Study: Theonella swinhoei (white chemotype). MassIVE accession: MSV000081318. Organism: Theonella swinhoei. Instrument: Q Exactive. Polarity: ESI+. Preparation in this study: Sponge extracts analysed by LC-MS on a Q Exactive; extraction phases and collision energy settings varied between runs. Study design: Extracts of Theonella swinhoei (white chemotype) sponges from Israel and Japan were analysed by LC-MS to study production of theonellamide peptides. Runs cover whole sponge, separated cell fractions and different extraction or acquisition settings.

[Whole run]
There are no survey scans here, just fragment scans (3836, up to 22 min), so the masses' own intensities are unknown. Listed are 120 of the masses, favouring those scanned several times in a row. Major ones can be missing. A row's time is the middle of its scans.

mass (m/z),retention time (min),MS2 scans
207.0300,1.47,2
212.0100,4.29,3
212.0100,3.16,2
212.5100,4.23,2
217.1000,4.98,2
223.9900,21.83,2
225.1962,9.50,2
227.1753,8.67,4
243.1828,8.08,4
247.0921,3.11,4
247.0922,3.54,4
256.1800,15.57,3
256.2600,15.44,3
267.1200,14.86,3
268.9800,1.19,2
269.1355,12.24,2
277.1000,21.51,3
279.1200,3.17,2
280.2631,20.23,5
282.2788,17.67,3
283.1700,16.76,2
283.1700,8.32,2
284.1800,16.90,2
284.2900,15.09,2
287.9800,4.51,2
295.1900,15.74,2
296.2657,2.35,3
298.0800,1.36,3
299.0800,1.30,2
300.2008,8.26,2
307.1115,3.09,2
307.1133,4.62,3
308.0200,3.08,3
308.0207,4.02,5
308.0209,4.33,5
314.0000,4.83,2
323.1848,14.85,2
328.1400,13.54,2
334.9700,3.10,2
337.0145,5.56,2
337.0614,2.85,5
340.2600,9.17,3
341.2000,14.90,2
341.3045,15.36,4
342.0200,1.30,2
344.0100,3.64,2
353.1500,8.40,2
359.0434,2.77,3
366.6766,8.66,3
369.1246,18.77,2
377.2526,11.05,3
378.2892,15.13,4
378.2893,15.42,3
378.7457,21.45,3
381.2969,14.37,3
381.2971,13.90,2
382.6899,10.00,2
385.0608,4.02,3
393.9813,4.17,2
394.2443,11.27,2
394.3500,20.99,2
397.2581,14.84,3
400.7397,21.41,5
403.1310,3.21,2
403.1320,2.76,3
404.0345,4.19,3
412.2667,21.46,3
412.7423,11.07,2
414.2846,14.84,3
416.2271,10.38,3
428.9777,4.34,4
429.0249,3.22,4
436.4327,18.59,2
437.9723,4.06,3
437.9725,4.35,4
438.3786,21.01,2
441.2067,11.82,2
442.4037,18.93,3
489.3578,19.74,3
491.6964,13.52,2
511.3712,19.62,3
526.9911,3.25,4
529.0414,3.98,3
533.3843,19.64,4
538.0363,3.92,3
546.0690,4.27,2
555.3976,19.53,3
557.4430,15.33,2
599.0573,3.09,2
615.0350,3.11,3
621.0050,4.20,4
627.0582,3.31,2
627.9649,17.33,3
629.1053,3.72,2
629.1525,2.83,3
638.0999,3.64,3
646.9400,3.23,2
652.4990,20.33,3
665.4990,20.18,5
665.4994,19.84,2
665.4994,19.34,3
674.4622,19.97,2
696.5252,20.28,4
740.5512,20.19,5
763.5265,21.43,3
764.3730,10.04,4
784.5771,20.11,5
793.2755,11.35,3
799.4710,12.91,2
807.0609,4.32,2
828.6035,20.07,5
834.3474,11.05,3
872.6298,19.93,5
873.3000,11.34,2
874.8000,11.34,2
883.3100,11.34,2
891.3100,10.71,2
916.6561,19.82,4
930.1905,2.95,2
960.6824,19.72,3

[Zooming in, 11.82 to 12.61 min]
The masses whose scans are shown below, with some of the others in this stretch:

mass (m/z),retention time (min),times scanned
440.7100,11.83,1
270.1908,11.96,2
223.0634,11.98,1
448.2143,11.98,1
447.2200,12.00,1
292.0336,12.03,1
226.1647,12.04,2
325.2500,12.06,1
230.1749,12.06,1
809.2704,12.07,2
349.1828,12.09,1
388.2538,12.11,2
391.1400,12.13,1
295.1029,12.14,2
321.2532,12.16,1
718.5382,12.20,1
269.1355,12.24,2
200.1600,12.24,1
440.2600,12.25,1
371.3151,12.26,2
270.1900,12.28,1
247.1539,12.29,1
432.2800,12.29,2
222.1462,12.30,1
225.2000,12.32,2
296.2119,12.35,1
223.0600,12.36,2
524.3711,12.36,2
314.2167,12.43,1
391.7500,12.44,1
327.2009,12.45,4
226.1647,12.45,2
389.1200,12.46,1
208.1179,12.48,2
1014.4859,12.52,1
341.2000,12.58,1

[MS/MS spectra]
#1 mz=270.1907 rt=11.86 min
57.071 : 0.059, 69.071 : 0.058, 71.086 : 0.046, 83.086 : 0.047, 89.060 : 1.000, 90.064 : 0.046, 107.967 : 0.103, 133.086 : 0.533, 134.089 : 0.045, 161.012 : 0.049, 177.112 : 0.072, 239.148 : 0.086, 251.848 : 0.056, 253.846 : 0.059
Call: Tentatively 2,5,8,11,14-Pentaoxahexadecan-16-ol, COCCOCCOCCOCCOCCO or a related isomer (C11H24O6, [M+NH4]+). Class: Organooxygen compounds.
Peaks: 177.112 C8H17O4+; 133.086 C6H13O3+; 89.060 C4H9O2+; 83.086 C6H11+; 71.086 C5H11+; 69.071 C5H9+; 57.071 C4H9+
Structure candidates for C11H24O6 [M+NH4]+, most likely first: 2,5,8,11,14-Pentaoxahexadecan-16-ol, COCCOCCOCCOCCOCCO (0.30); something else (0.70)

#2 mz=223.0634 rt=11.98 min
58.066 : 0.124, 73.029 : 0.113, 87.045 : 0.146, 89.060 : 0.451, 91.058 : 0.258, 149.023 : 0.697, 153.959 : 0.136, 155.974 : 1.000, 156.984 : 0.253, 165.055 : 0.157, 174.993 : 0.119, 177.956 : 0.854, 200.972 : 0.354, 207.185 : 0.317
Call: Fragments with one fitting formula: 89.060 C4H9O2+, 87.045 C4H7O2+, 73.029 C3H5O2+.

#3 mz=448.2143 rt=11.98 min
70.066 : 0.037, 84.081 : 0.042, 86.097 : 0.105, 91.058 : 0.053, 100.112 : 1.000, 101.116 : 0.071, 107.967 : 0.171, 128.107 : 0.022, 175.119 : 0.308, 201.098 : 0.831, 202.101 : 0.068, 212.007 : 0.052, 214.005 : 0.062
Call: Fragments with one fitting formula: 100.112 C6H14N+, 86.097 C5H12N+.

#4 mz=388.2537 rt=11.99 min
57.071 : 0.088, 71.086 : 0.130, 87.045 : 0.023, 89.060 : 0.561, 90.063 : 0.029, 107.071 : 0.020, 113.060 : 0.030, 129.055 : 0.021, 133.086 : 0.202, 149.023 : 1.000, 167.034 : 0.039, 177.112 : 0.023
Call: Likely Octaethylene glycol, OCCOCCOCCOCCOCCOCCOCCOCCO or a close isomer (C16H34O9, [M+NH4]+).
Peaks: 149.023 C8H5O3+; 133.086 C6H13O3+; 89.060 C4H9O2+; 71.086 C5H11+; 57.071 C4H9+
Structure candidates for C16H34O9 [M+NH4]+, most likely first: Octaethylene glycol, OCCOCCOCCOCCOCCOCCOCCOCCO (0.34); something else (0.66)

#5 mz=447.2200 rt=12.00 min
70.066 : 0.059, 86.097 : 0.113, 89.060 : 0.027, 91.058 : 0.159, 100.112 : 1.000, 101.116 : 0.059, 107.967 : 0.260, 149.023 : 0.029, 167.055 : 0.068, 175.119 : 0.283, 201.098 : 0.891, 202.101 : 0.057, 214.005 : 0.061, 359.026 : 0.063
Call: Fragments with one fitting formula: 100.112 C6H14N+, 86.097 C5H12N+, 70.066 C4H8N+.

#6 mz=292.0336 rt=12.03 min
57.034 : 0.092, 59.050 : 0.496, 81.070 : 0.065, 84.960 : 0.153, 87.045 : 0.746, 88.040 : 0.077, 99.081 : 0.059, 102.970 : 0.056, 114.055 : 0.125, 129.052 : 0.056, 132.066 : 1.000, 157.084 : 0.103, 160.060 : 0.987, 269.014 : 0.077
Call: Fragments with one fitting formula: 132.066 C5H10NO3+, 114.055 C5H8NO2+, 88.040 C3H6NO2+, 87.045 C4H7O2+, 81.070 C6H9+.

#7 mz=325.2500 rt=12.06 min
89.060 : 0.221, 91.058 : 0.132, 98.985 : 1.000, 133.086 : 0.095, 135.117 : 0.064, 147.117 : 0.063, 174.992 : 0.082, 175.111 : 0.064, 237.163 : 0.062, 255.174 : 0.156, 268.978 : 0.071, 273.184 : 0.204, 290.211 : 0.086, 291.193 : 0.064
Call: Fragments with one fitting formula: 135.117 C10H15+, 133.086 C6H13O3+, 89.060 C4H9O2+.

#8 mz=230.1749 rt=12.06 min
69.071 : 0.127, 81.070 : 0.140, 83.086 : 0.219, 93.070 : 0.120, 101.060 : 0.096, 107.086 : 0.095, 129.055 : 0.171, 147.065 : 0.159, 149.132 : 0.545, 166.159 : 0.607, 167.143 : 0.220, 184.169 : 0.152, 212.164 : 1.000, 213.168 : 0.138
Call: Likely formula C12H23NO3 ([M+H]+, ion C12H24NO3+). Class: Fatty Acyls.
Peaks: 212.164 C12H22NO2+ loss of H2O; 184.169 C11H22NO+ loss of CH2O2; 167.143 C11H19O+ loss of CH5NO2; 166.159 C11H20N+ loss of CH2O2 + H2O; 149.132 C11H17+; 129.055 C6H9O3+; 107.086 C8H11+; 101.060 C5H9O2+; 93.070 C7H9+; 83.086 C6H11+; 81.070 C6H9+; 69.071 C5H9+
Structure candidates for C12H23NO3 [M+H]+, most likely first: 12-amino-12-oxododecanoic acid, NC(=O)CCCCCCCCCCC(=O)O (in silico) (0.21); something else (0.79)

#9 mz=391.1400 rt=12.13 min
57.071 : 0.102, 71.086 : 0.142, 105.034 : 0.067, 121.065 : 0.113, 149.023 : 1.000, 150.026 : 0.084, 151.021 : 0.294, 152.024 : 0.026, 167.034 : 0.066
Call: Fragments with one fitting formula: 121.065 C8H9O+, 71.086 C5H11+.

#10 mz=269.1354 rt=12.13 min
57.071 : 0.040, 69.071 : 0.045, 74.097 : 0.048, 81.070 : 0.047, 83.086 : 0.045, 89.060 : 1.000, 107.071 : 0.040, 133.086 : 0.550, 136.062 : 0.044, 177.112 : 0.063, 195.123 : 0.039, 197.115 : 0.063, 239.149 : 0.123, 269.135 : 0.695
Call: Fragments with one fitting formula: 89.060 C4H9O2+.

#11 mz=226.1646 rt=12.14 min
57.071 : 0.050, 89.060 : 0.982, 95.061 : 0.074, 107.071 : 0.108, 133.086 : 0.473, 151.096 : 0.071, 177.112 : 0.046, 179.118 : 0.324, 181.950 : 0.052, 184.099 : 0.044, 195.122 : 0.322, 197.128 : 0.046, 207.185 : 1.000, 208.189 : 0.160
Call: Likely formula C9H20O5 ([M+NH4]+, ion C9H24NO5+). Class: Organooxygen compounds.
Peaks: 195.122 C8H19O5+ loss of CH5N; 177.112 C8H17O4+; 151.096 C6H15O4+ loss of C3H9NO; 133.086 C6H13O3+; 107.071 C4H11O3+; 89.060 C4H9O2+; 57.071 C4H9+
Structure candidates for C9H20O5 [M+NH4]+, most likely first: COCCOCCOCCOCCO (0.38); something else (0.62)

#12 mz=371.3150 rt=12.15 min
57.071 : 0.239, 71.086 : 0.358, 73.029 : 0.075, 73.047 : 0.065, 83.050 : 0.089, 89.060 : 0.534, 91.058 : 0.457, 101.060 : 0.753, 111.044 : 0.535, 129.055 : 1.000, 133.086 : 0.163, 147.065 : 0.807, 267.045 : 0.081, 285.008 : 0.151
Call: [M+H]+ of C22H42O4, probably Di(2-ethylhexyl) adipate, CCCCC(CC)COC(=O)CCCCC(=O)OCC(CC)CCCC. Class: Fatty Acyls.
Peaks: 147.065 C6H11O4+; 129.055 C6H9O3+; 111.044 C6H7O2+; 101.060 C5H9O2+; 83.050 C5H7O+; 73.029 C3H5O2+; 71.086 C5H11+; 57.071 C4H9+ from *CCCC
Structure candidates for C22H42O4 [M+H]+, most likely first: Di(2-ethylhexyl) adipate, CCCCC(CC)COC(=O)CCCCC(=O)OCC(CC)CCCC (0.85); something else (0.15)

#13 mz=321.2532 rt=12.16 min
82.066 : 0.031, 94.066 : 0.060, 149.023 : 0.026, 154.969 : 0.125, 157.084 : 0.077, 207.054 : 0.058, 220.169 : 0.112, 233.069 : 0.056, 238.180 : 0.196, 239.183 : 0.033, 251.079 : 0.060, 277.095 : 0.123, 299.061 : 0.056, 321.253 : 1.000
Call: Likely formula C19H32N2O2 ([M+H]+, ion C19H33N2O2+).

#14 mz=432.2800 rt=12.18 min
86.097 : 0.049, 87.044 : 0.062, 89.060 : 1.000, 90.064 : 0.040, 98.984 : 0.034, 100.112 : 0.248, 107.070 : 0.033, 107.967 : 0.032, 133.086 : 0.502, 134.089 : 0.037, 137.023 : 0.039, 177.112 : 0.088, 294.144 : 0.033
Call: The ion is C18H42NO10+. Class: Organooxygen compounds.
Peaks: 177.112 C8H17O4+; 133.086 C6H13O3+; 89.060 C4H9O2+; 87.044 C4H7O2+

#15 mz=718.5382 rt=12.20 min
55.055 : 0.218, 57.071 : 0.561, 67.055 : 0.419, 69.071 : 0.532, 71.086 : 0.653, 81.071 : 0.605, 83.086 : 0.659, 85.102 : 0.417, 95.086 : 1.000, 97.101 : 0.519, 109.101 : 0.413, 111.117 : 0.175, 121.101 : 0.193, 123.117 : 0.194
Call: The ion is C39H77NO8P+. Class: Glycerophospholipids.
Peaks: 123.117 C9H15+; 121.101 C9H13+; 111.117 C8H15+; 109.101 C8H13+; 97.101 C7H13+; 95.086 C7H11+; 85.102 C6H13+; 83.086 C6H11+; 81.071 C6H9+; 71.086 C5H11+; 69.071 C5H9+; 67.055 C5H7+; 57.071 C4H9+; 55.055 C4H7+

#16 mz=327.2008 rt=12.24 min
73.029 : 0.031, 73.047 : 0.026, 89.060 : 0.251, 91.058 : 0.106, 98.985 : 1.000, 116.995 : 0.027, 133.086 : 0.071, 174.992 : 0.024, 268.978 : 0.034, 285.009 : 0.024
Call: Ion formula probably C14H31O8+. The call may need more than this one scan. Some main peaks are unassigned, so the spectrum may be mixed.

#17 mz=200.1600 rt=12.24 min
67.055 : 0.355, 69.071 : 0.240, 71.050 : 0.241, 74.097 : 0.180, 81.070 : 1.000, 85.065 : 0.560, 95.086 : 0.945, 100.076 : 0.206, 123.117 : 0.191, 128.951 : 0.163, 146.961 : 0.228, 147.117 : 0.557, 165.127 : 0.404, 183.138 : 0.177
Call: No annotation.

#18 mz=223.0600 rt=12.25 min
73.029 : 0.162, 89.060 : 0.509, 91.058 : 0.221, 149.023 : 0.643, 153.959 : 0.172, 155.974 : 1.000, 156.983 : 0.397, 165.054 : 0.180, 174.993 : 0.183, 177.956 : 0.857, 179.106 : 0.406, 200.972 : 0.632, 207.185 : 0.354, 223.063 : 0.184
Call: Ion formula probably C11H11O5+. Some main peaks are unassigned, so the spectrum may be mixed.

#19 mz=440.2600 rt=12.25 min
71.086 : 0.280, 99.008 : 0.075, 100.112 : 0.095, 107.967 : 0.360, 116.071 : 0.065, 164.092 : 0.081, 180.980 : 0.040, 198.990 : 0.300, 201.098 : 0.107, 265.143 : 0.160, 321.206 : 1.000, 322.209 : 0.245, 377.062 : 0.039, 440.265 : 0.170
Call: Fragments with one fitting formula: 116.071 C5H10NO2+, 100.112 C6H14N+, 99.008 C4H3O3+, 71.086 C5H11+.

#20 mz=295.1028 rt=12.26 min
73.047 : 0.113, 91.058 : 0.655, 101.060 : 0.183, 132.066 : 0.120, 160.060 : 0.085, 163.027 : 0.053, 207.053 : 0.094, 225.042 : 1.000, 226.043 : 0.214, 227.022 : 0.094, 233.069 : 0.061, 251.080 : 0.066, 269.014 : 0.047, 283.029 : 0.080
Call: Fragments with one fitting formula: 132.066 C5H10NO3+, 101.060 C5H9O2+.

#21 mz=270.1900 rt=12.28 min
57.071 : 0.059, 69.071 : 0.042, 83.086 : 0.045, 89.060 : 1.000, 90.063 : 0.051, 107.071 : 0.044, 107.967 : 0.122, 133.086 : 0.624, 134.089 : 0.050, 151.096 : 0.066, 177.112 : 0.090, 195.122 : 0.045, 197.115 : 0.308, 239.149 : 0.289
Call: Tentatively 2,5,8,11,14-Pentaoxahexadecan-16-ol, COCCOCCOCCOCCOCCO or a related isomer (C11H24O6, [M+NH4]+). Class: Organooxygen compounds.
Peaks: 177.112 C8H17O4+; 151.096 C6H15O4+; 133.086 C6H13O3+; 107.071 C4H11O3+; 89.060 C4H9O2+; 83.086 C6H11+; 69.071 C5H9+; 57.071 C4H9+
Structure candidates for C11H24O6 [M+NH4]+, most likely first: 2,5,8,11,14-Pentaoxahexadecan-16-ol, COCCOCCOCCOCCOCCO (0.30); something else (0.70)

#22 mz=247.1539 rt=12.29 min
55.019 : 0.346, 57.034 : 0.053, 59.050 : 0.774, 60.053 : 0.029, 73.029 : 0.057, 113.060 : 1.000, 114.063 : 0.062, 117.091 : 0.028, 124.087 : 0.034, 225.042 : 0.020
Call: Likely formula C12H22O5 ([M+H]+, ion C12H23O5+).
Peaks: 113.060 C6H9O2+; 73.029 C3H5O2+; 59.050 C3H7O+; 57.034 C3H5O+; 55.019 C3H3O+

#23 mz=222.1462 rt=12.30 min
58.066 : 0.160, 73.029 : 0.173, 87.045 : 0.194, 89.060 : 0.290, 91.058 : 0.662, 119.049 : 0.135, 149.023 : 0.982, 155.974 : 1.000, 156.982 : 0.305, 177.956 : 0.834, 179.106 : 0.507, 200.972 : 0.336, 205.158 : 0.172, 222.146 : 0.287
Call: Ion formula probably C11H21NNaO2+. This ion alone may not settle the call. Some main peaks are unassigned, so the spectrum may be mixed.

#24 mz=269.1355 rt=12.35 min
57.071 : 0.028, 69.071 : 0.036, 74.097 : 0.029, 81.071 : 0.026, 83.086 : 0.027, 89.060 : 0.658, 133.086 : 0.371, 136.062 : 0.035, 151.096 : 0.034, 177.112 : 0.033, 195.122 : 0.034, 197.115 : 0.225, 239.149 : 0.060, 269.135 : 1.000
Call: Comes out with scan 22, and the two masses fit one molecule, C12H22O5, as [M+H]+ there and [M+Na]+ here. So this ion is probably C12H22NaO5+.
Peaks: 269.135 precursor; 197.115 C9H18NaO3+ loss of C3H4O2; 195.122 C8H19O5+ loss of C4H3Na; 177.112 C8H17O4+ loss of C4H5NaO; 133.086 C6H13O3+; 89.060 C4H9O2+; 83.086 C6H11+; 69.071 C5H9+; 57.071 C4H9+

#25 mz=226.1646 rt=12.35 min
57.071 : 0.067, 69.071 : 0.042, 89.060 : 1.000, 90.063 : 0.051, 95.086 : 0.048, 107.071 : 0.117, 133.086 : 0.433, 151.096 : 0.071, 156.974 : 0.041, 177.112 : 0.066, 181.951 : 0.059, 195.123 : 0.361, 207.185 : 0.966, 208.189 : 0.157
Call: Likely formula C9H20O5 ([M+NH4]+, ion C9H24NO5+). Class: Organooxygen compounds.
Peaks: 195.123 C8H19O5+ loss of CH5N; 177.112 C8H17O4+; 151.096 C6H15O4+ loss of C3H9NO; 133.086 C6H13O3+; 107.071 C4H11O3+; 95.086 C7H11+; 89.060 C4H9O2+; 69.071 C5H9+; 57.071 C4H9+
Structure candidates for C9H20O5 [M+NH4]+, most likely first: COCCOCCOCCOCCO (0.38); something else (0.62)

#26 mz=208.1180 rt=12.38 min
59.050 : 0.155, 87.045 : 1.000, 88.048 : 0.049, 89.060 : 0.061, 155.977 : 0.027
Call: Likely formula C8H14O5 ([M+NH4]+, ion C8H18NO5+).
Peaks: 89.060 C4H9O2+; 87.045 C4H7O2+; 59.050 C3H7O+

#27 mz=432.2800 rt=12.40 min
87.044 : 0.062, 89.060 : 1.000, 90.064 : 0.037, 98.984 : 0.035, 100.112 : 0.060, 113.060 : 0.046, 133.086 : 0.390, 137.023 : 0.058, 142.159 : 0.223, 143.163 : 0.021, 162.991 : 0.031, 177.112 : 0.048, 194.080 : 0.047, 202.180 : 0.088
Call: The ion is C18H42NO10+. Class: Organooxygen compounds.
Peaks: 202.180 C11H24NO2+; 177.112 C8H17O4+; 137.023 C7H5O3+; 133.086 C6H13O3+; 113.060 C6H9O2+; 89.060 C4H9O2+; 87.044 C4H7O2+

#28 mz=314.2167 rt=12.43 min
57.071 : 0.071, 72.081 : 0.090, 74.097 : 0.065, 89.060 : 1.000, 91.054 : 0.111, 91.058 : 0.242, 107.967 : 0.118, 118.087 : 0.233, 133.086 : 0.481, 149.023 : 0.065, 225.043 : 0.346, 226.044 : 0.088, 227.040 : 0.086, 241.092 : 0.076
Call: The ion is C13H32NO7+.
Peaks: 133.086 C6H13O3+; 91.054 C7H7+; 89.060 C4H9O2+; 57.071 C4H9+

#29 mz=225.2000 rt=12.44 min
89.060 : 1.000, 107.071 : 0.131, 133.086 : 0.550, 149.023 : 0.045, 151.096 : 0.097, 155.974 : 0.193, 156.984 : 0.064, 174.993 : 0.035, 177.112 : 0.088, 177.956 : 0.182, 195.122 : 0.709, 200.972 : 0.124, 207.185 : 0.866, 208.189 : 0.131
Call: Not annotated.

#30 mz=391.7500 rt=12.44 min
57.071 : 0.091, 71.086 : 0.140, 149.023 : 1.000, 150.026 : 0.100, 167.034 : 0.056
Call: Fragments with one fitting formula: 71.086 C5H11+, 57.071 C4H9+.

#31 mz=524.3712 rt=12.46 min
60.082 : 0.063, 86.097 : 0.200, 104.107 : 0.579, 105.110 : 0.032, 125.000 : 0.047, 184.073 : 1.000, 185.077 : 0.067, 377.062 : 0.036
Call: Level 3: LPC 18:0 | C26H54NO7P | [M+H]+. Branching and the place of the chain on the backbone are not determined.
Peaks: 184.073 C5H15NO4P+; 125.000 C2H6O4P+; 104.107 C5H14NO+; 86.097 C5H12N+; 60.082 C3H10N+

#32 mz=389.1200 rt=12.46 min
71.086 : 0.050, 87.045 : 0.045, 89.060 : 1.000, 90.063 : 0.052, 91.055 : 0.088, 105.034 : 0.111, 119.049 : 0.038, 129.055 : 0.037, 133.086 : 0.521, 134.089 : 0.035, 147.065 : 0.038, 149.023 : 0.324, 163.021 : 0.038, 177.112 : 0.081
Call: Fragments with one fitting formula: 91.055 C7H7+, 89.060 C4H9O2+.

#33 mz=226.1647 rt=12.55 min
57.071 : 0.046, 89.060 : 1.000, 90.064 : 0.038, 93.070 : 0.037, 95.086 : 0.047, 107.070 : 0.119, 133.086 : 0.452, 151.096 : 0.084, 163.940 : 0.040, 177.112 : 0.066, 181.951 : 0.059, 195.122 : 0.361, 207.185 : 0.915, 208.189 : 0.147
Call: Likely formula C9H20O5 ([M+NH4]+, ion C9H24NO5+). Class: Organooxygen compounds.
Peaks: 195.122 C8H19O5+ loss of CH5N; 177.112 C8H17O4+; 151.096 C6H15O4+ loss of C3H9NO; 133.086 C6H13O3+; 107.070 C4H11O3+; 95.086 C7H11+; 89.060 C4H9O2+; 57.071 C4H9+
Structure candidates for C9H20O5 [M+NH4]+, most likely first: COCCOCCOCCOCCO (0.38); something else (0.62)

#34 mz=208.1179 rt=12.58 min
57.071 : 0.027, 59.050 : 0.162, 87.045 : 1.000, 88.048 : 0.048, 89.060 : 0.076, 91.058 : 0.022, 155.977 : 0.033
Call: Likely formula C8H14O5 ([M+NH4]+, ion C8H18NO5+).
Peaks: 89.060 C4H9O2+; 87.045 C4H7O2+; 59.050 C3H7O+

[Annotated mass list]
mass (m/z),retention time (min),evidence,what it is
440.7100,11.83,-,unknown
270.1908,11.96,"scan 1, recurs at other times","tentatively 2,5,8,11,14-Pentaoxahexadecan-16-ol or an isomer, C11H24O6 [M+NH4]+, usually a lab contaminant (perhaps background, or a peak's tail)"
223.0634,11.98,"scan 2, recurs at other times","unknown (perhaps background, or a peak's tail)"
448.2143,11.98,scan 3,unknown
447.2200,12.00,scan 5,unknown
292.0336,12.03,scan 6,unknown
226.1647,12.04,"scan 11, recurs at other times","probably C9H20O5 [M+NH4]+ (perhaps background, or a peak's tail)"
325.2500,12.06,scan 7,unknown
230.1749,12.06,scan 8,probably C12H23NO3 [M+H]+
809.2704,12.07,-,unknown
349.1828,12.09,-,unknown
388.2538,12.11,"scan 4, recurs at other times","likely Octaethylene glycol or an isomer, C16H34O9 [M+NH4]+, usually a lab contaminant (perhaps background, or a peak's tail)"
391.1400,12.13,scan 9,unknown
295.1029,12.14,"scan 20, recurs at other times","unknown (perhaps background, or a peak's tail)"
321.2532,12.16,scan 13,probably C19H32N2O2 [M+H]+
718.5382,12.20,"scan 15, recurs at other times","C39H77NO8P+ (perhaps background, or a peak's tail)"
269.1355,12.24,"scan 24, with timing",probably [M+Na]+ of the molecule that gives 247.1539 (C12H22O5)
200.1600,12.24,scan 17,unknown
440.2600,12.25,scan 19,unknown
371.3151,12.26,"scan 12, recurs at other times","likely Di(2-ethylhexyl) adipate, C22H42O4 [M+H]+, usually a lab contaminant (perhaps background, or a peak's tail)"
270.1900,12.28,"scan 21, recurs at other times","tentatively 2,5,8,11,14-Pentaoxahexadecan-16-ol or an isomer, C11H24O6 [M+NH4]+, usually a lab contaminant (perhaps background, or a peak's tail)"
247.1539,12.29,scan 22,probably C12H22O5 [M+H]+
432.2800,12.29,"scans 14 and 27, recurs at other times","C18H42NO10+ (perhaps background, or a peak's tail)"
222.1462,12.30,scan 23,tentatively C11H21NNaO2+ (the spectrum may be mixed)
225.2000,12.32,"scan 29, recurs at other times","unknown (perhaps background, or a peak's tail)"
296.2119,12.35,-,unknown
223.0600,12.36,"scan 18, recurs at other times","tentatively C11H11O5+ (the spectrum may be mixed) (perhaps background, or a peak's tail)"
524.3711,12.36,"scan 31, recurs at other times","LPC 18:0, C26H54NO7P [M+H]+ (perhaps background, or a peak's tail)"
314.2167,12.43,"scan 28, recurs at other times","C13H32NO7+ (perhaps background, or a peak's tail)"
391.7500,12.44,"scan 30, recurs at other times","unknown (perhaps background, or a peak's tail)"
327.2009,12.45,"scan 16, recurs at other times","tentatively C14H31O8+ (the spectrum may be mixed) (perhaps background, or a peak's tail)"
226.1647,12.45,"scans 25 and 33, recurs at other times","probably C9H20O5 [M+NH4]+ (perhaps background, or a peak's tail)"
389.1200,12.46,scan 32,unknown
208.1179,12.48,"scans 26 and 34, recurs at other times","probably C8H14O5 [M+NH4]+ (perhaps background, or a peak's tail)"
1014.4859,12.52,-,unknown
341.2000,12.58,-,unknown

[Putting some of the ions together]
- At 12.29 min, 2 masses probably come from one molecule, C12H22O5: 247.1539 [M+H]+ and 269.1355 [M+Na]+.